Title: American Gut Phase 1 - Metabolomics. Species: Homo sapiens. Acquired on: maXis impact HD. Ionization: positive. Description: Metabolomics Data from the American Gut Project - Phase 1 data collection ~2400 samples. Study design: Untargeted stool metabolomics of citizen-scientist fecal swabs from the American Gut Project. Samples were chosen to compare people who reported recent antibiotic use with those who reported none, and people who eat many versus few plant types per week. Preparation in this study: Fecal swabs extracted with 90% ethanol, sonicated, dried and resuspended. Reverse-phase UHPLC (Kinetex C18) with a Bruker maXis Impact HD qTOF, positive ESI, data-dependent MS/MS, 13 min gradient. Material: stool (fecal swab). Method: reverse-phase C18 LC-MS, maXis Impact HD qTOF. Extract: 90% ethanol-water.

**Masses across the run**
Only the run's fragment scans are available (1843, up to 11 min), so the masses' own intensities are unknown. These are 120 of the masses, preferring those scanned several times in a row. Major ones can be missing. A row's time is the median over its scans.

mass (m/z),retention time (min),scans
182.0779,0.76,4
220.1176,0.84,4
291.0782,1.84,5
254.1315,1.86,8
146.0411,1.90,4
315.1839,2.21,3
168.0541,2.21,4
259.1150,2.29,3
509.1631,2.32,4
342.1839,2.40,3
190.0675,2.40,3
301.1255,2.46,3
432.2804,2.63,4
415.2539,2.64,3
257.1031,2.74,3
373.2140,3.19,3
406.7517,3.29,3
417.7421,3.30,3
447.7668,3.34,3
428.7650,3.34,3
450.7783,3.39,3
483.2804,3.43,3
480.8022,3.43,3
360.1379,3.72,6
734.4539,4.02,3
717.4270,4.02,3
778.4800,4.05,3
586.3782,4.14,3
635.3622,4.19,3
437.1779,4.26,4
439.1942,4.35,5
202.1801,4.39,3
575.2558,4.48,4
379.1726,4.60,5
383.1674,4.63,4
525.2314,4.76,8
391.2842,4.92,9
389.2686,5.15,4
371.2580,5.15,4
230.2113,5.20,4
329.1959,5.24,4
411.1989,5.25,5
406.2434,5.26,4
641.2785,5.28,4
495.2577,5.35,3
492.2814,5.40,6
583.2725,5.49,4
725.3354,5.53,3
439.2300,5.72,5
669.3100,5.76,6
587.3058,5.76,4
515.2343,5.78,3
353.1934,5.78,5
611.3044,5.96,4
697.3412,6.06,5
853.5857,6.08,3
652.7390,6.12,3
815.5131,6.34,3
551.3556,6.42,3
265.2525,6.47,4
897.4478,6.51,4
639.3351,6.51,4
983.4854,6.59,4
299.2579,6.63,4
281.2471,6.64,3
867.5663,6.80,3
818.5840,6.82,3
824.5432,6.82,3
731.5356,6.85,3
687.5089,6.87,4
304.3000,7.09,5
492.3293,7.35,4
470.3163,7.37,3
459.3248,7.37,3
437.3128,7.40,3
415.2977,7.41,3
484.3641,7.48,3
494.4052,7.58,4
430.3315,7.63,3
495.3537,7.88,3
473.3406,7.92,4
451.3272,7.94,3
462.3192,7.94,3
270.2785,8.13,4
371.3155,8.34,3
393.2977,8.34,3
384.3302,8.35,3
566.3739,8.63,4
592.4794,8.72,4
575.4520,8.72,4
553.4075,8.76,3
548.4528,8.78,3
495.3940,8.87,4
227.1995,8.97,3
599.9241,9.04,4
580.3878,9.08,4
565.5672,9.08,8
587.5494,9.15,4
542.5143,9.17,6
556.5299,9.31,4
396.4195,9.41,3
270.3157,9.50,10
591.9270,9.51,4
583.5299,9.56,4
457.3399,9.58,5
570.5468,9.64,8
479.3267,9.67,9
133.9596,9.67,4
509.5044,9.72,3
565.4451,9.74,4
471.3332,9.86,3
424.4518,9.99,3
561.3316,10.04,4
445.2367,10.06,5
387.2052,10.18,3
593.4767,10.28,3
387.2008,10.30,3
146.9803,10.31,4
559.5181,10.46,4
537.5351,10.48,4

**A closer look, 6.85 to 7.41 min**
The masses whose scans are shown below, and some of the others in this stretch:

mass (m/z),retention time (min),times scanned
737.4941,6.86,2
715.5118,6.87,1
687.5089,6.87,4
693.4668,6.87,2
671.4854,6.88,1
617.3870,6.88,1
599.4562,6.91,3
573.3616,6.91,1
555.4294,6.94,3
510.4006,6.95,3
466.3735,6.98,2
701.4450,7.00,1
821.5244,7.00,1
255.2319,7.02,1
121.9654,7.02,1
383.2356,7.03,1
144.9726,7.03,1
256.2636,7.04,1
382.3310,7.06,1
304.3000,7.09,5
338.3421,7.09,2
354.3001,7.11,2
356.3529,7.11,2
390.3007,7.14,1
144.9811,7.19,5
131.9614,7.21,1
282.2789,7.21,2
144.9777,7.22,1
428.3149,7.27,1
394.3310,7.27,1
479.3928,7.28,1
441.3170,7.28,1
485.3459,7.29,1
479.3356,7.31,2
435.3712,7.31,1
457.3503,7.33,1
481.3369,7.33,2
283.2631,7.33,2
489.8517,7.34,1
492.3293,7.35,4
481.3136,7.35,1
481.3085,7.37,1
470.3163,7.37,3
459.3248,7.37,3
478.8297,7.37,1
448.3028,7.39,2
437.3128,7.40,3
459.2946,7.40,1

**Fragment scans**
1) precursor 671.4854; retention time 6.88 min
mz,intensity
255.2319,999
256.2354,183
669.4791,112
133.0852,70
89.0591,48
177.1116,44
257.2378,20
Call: Tentative composition C36H72KO8+.
Structure candidates for C36H72O8 [M+K]+, most likely first:
  CCCCCCCCCCCCCC(=O)OCCOCCOCCOCCOCCOCCOCCCCCCCCCC (in silico) 0.17
  not listed 0.83
Fragment ions:
  255.2319 C16H31O2+

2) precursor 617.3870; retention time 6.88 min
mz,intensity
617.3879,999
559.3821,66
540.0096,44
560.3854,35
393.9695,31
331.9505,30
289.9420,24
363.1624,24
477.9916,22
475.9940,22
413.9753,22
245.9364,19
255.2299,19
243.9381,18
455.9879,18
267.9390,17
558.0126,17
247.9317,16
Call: Tentative composition C30H58NaO11+. A better scan would help confirm this.

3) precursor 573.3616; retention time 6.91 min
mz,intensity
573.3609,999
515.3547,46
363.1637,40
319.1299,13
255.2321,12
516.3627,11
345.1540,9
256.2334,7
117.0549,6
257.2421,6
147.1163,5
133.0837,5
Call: C28H54NaO10+; most likely C28H54O10 as [M+Na]+. No structure assigned.
Structure candidates for C28H54O10 [M+Na]+, most likely first:
  CCCCCCCCCCCCCC(=O)OCCOCCOCCOCCOCCOCCOCC(=O)O (in silico) 0.22
  not listed 0.78
Fragment ions:
  573.3609 C28H54NaO10+ (precursor)
  363.1637 C16H27O9+
  147.1163 C11H15+
  117.0549 C5H9O3+

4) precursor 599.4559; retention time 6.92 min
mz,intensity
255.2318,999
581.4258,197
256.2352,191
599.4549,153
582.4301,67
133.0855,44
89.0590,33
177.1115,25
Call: Tentative composition C40H59N2O2+. This spectrum alone may not be enough to confirm it.
Fragment ions:
  599.4549 C40H59N2O2+ (precursor)
  255.2318 C16H31O2+

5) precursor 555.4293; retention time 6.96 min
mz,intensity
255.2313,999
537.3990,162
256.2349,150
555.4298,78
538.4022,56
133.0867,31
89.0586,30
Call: Tentative composition C29H61O9+. The selected precursor is its M+2 isotope peak.

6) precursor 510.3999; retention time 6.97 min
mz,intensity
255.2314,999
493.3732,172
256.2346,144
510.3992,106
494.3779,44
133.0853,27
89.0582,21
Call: Tentatively CCCCCCCCCCCCCC(=O)OCCOCCOCCOCCOCCOCCO or a related isomer (C26H52O8, [M+NH4]+). Class: Fatty Acyls.
Fragment ions:
  510.3992 C26H56NO8+ (precursor)
  493.3732 C26H53O8+
  255.2314 C16H31O2+

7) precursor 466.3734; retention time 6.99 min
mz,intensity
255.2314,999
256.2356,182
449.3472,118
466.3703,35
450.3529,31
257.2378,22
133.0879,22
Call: Tentatively CCCCCCCCCCCCCC(=O)OCCOCCOCCOCCOCCO or a related isomer (C24H48O7, [M+NH4]+). Class: Fatty Acyls.
Fragment ions:
  466.3703 C24H52NO7+ (precursor)
  449.3472 C24H49O7+
  255.2314 C16H31O2+

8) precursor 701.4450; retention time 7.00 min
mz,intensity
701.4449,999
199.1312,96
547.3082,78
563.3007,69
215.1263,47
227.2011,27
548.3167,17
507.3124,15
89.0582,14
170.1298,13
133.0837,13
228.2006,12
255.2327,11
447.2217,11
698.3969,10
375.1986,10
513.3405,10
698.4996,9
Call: C35H66NaO12+; most likely C35H66O12 as [M+Na]+. No structure assigned. This ion alone may not settle the call.
Fragment ions:
  701.4449 C35H66NaO12+ (precursor)
  563.3007 C25H48NaO12+
  513.3405 C28H49O8+
  507.3124 C23H48NaO10+
  447.2217 C21H35O10+
  215.1263 C11H19O4+

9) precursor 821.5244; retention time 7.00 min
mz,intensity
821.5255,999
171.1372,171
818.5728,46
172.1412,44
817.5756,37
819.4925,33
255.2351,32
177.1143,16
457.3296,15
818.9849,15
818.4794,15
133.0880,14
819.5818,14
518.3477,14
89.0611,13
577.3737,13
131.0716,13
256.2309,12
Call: Fragments with one fitting formula: 171.1372 C10H19O2+. No formula scored well. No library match.

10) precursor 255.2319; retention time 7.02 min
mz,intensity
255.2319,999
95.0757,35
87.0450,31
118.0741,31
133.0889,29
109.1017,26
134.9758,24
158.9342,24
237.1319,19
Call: Tentative composition C16H31O2+.

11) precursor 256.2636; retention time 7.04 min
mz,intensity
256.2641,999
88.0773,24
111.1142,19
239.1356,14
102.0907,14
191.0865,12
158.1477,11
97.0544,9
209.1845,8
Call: C16H34NO+; most likely C16H33NO as [M+H]+. No structure assigned.

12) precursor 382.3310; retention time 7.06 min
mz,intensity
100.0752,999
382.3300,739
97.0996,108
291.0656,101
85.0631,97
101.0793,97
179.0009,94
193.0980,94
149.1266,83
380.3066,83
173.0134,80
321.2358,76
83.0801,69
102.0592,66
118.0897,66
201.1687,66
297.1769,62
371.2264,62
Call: Tentative composition C23H44NO3+.
Fragment ions:
  382.3300 C23H44NO3+ (precursor)
  100.0752 C5H10NO+

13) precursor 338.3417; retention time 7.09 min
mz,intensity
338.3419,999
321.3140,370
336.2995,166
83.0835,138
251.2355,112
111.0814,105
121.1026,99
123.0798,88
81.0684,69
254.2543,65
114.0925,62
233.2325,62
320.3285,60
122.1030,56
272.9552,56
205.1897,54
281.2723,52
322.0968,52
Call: Ion formula C22H44NO+; adduct and structure open.

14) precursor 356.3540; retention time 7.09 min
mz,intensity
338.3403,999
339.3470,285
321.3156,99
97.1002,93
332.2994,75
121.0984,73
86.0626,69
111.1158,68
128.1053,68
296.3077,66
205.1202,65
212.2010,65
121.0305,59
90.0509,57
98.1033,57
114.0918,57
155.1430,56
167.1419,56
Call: Ion formula C22H46NO2+; adduct and structure open. A better scan would help confirm this.
Fragment ions:
  338.3403 C22H44NO+
  212.2010 C13H26NO+
  167.1419 C11H19O+
  155.1430 C10H19O+
  114.0918 C6H12NO+
  111.1158 C8H15+
  97.1002 C7H13+

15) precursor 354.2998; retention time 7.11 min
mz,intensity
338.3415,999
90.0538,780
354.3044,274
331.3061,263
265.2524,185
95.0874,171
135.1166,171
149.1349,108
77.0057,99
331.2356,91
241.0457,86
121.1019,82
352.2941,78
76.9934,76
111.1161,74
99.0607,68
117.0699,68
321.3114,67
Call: C21H40NO3+; most likely C21H39NO3 as [M+H]+. No structure assigned. Some main peaks are unassigned, so the spectrum may be mixed.

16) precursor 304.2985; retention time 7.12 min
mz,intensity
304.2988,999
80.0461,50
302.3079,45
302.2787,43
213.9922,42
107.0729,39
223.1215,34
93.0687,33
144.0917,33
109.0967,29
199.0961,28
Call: Tentative composition C21H38N+. A better scan would help confirm this.

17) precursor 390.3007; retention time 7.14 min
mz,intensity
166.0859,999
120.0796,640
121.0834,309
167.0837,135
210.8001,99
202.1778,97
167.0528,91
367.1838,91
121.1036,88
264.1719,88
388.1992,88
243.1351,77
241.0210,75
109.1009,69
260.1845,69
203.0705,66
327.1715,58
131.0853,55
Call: Likely Phe-C15:0, CCCCCCCCCCCCCCC(=O)NC(Cc1ccccc1)C(=O)O or a close isomer (C24H39NO3, [M+H]+). Class: Carboxylic acids and derivatives. A better scan would help confirm this.
Structure candidates for C24H39NO3 [M+H]+, most likely first:
  Phe-C15:0, CCCCCCCCCCCCCCC(=O)NC(Cc1ccccc1)C(=O)O 0.19
  methyl 3-phenyl-2-(tetradecanoylamino)propanoate, CCCCCCCCCCCCCC(=O)NC(Cc1ccccc1)C(=O)OC 0.03
  not listed 0.78
Fragment ions:
  203.0705 C12H11O3+
  166.0859 C9H12NO2+
  131.0853 C10H11+
  120.0796 C8H10N+
  109.1009 C8H13+

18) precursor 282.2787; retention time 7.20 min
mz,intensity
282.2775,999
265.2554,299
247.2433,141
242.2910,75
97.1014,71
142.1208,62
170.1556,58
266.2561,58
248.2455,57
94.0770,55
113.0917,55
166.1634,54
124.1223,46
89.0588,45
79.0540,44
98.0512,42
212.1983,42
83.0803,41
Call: Ion formula C18H36NO+; adduct and structure open.

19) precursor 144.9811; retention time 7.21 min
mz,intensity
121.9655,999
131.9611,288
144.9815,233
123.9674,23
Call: Likely inorganic or metal-containing ion.

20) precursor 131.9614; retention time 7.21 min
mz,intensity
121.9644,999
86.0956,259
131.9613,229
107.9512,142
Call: Likely inorganic or metal-containing ion. A better scan would help confirm this.

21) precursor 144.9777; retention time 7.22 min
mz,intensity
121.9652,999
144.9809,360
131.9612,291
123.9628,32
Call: Likely inorganic or metal-containing ion. A better scan would help confirm this.

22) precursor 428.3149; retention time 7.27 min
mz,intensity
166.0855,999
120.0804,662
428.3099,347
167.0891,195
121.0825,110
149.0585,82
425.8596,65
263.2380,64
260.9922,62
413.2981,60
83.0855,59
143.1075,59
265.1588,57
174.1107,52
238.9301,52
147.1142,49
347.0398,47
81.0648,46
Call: Probably FA 18:2 amide of phenylalanine, C27H41NO3, as [M+H]+. A better scan would help confirm this.
Fragment ions:
  428.3099 C27H42NO3+ (precursor)
  166.0855 C9H12NO2+
  149.0585 C9H9O2+
  120.0804 C8H10N+
  83.0855 C6H11+

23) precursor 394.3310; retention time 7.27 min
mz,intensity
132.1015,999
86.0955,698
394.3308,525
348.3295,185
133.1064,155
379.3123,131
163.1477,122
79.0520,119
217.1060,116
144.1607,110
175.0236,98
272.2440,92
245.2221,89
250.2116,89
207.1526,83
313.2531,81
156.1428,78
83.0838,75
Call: Tentatively the lipid FA 18:2 amide of leucine (C24H43NO3, [M+H]+).
Fragment ions:
  394.3308 C24H44NO3+ (precursor)
  163.1477 C12H19+
  132.1015 C6H14NO2+
  86.0955 C5H12N+

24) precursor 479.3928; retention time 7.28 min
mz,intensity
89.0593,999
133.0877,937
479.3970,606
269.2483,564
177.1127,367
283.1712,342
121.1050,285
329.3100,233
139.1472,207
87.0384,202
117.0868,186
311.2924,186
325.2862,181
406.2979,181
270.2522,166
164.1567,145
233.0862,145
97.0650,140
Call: Tentative composition C26H55O7+. A better scan would help confirm this.

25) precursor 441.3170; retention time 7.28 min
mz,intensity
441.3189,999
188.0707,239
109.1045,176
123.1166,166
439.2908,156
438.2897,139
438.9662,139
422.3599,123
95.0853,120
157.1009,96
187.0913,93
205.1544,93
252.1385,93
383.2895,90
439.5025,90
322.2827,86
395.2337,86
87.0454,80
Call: Fragments with one fitting formula: 157.1009 C12H13+, 123.1166 C9H15+, 95.0853 C7H11+. No formula scored well. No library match.

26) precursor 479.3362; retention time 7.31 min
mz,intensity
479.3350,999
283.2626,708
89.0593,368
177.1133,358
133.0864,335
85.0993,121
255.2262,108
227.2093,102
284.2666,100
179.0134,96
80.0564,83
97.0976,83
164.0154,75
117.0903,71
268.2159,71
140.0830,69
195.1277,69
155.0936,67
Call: Tentative composition C28H47O6+.
Fragment ions:
  479.3350 C28H47O6+ (precursor)
  283.2626 C18H35O2+
  117.0903 C6H13O2+

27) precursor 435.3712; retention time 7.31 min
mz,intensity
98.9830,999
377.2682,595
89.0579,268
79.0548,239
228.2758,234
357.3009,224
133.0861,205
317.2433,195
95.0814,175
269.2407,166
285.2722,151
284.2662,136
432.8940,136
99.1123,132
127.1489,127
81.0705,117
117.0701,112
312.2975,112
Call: Fragments with one fitting formula: 133.0861 C6H13O3+, 117.0701 C9H9+. No formula scored well. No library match.

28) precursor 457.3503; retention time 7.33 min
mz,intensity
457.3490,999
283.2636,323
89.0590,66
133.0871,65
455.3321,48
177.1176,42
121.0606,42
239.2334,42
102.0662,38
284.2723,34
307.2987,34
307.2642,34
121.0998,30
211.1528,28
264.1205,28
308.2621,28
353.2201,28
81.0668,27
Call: Tentative composition C26H49O6+. A better scan would help confirm this.

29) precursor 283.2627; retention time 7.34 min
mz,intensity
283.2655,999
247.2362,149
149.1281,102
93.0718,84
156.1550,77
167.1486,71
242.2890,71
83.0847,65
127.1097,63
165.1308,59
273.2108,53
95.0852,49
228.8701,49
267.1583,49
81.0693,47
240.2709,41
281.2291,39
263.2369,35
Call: Fragments with one fitting formula: 95.0852 C7H11+, 83.0847 C6H11+, 81.0693 C6H9+. No formula scored well. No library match.

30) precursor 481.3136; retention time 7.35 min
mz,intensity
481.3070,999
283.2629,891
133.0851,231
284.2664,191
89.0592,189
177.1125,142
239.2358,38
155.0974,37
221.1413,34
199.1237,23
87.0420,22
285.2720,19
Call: Fragments with one fitting formula: 133.0851 C6H13O3+, 89.0592 C4H9O2+. No formula scored well. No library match.

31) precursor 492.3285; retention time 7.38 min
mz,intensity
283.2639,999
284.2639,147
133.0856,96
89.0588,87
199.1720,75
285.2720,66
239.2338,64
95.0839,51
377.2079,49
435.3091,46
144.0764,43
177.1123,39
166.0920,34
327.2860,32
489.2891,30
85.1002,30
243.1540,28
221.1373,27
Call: Fragments with one fitting formula: 133.0856 C6H13O3+, 89.0588 C4H9O2+. No formula scored well. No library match.

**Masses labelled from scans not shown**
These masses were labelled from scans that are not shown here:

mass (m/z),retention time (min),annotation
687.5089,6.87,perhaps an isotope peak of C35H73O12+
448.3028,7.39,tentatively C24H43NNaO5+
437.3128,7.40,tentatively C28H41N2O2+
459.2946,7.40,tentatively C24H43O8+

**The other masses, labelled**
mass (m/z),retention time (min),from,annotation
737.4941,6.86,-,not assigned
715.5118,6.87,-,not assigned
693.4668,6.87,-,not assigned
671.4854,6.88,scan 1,tentatively C36H72KO8+
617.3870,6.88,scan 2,tentatively C30H58NaO11+
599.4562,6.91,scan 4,tentatively C40H59N2O2+
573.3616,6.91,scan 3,probably C28H54O10 [M+Na]+
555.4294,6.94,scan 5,perhaps an isotope peak of C29H61O9+
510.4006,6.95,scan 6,"tentatively CCCCCCCCCCCCCC(=O)OCCOCCOCCOCCOCCOCCO or an isomer, C26H52O8 [M+NH4]+, usually a lab contaminant"
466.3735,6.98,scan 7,"tentatively CCCCCCCCCCCCCC(=O)OCCOCCOCCOCCOCCO or an isomer, C24H48O7 [M+NH4]+, usually a lab contaminant"
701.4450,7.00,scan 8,probably C35H66O12 [M+Na]+
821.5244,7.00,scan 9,not assigned
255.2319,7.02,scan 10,tentatively C16H31O2+
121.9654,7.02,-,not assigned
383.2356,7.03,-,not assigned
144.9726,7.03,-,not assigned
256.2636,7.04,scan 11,probably C16H33NO [M+H]+
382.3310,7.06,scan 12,tentatively C23H44NO3+
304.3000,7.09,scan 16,tentatively C21H38N+
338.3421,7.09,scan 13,probably C22H44NO+
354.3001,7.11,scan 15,probably C21H39NO3 [M+H]+ (the spectrum may be mixed)
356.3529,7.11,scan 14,probably C22H46NO2+
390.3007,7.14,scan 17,"likely Phe-C15:0 or an isomer, C24H39NO3 [M+H]+"
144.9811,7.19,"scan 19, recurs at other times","probably an inorganic or metal-containing ion (perhaps background, or a peak's tail)"
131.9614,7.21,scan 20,probably an inorganic or metal-containing ion
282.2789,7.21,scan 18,probably C18H36NO+
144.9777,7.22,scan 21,probably an inorganic or metal-containing ion
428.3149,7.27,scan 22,"likely FA 18:2 amide of phenylalanine, C27H41NO3 [M+H]+"
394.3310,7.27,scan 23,"tentatively FA 18:2 amide of leucine, C24H43NO3 [M+H]+"
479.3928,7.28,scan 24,tentatively C26H55O7+
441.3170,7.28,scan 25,not assigned
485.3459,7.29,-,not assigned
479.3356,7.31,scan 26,tentatively C28H47O6+
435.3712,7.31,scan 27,not assigned
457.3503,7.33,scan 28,tentatively C26H49O6+
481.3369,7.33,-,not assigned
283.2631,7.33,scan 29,not assigned
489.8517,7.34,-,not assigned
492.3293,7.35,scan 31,not assigned
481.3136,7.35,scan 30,not assigned
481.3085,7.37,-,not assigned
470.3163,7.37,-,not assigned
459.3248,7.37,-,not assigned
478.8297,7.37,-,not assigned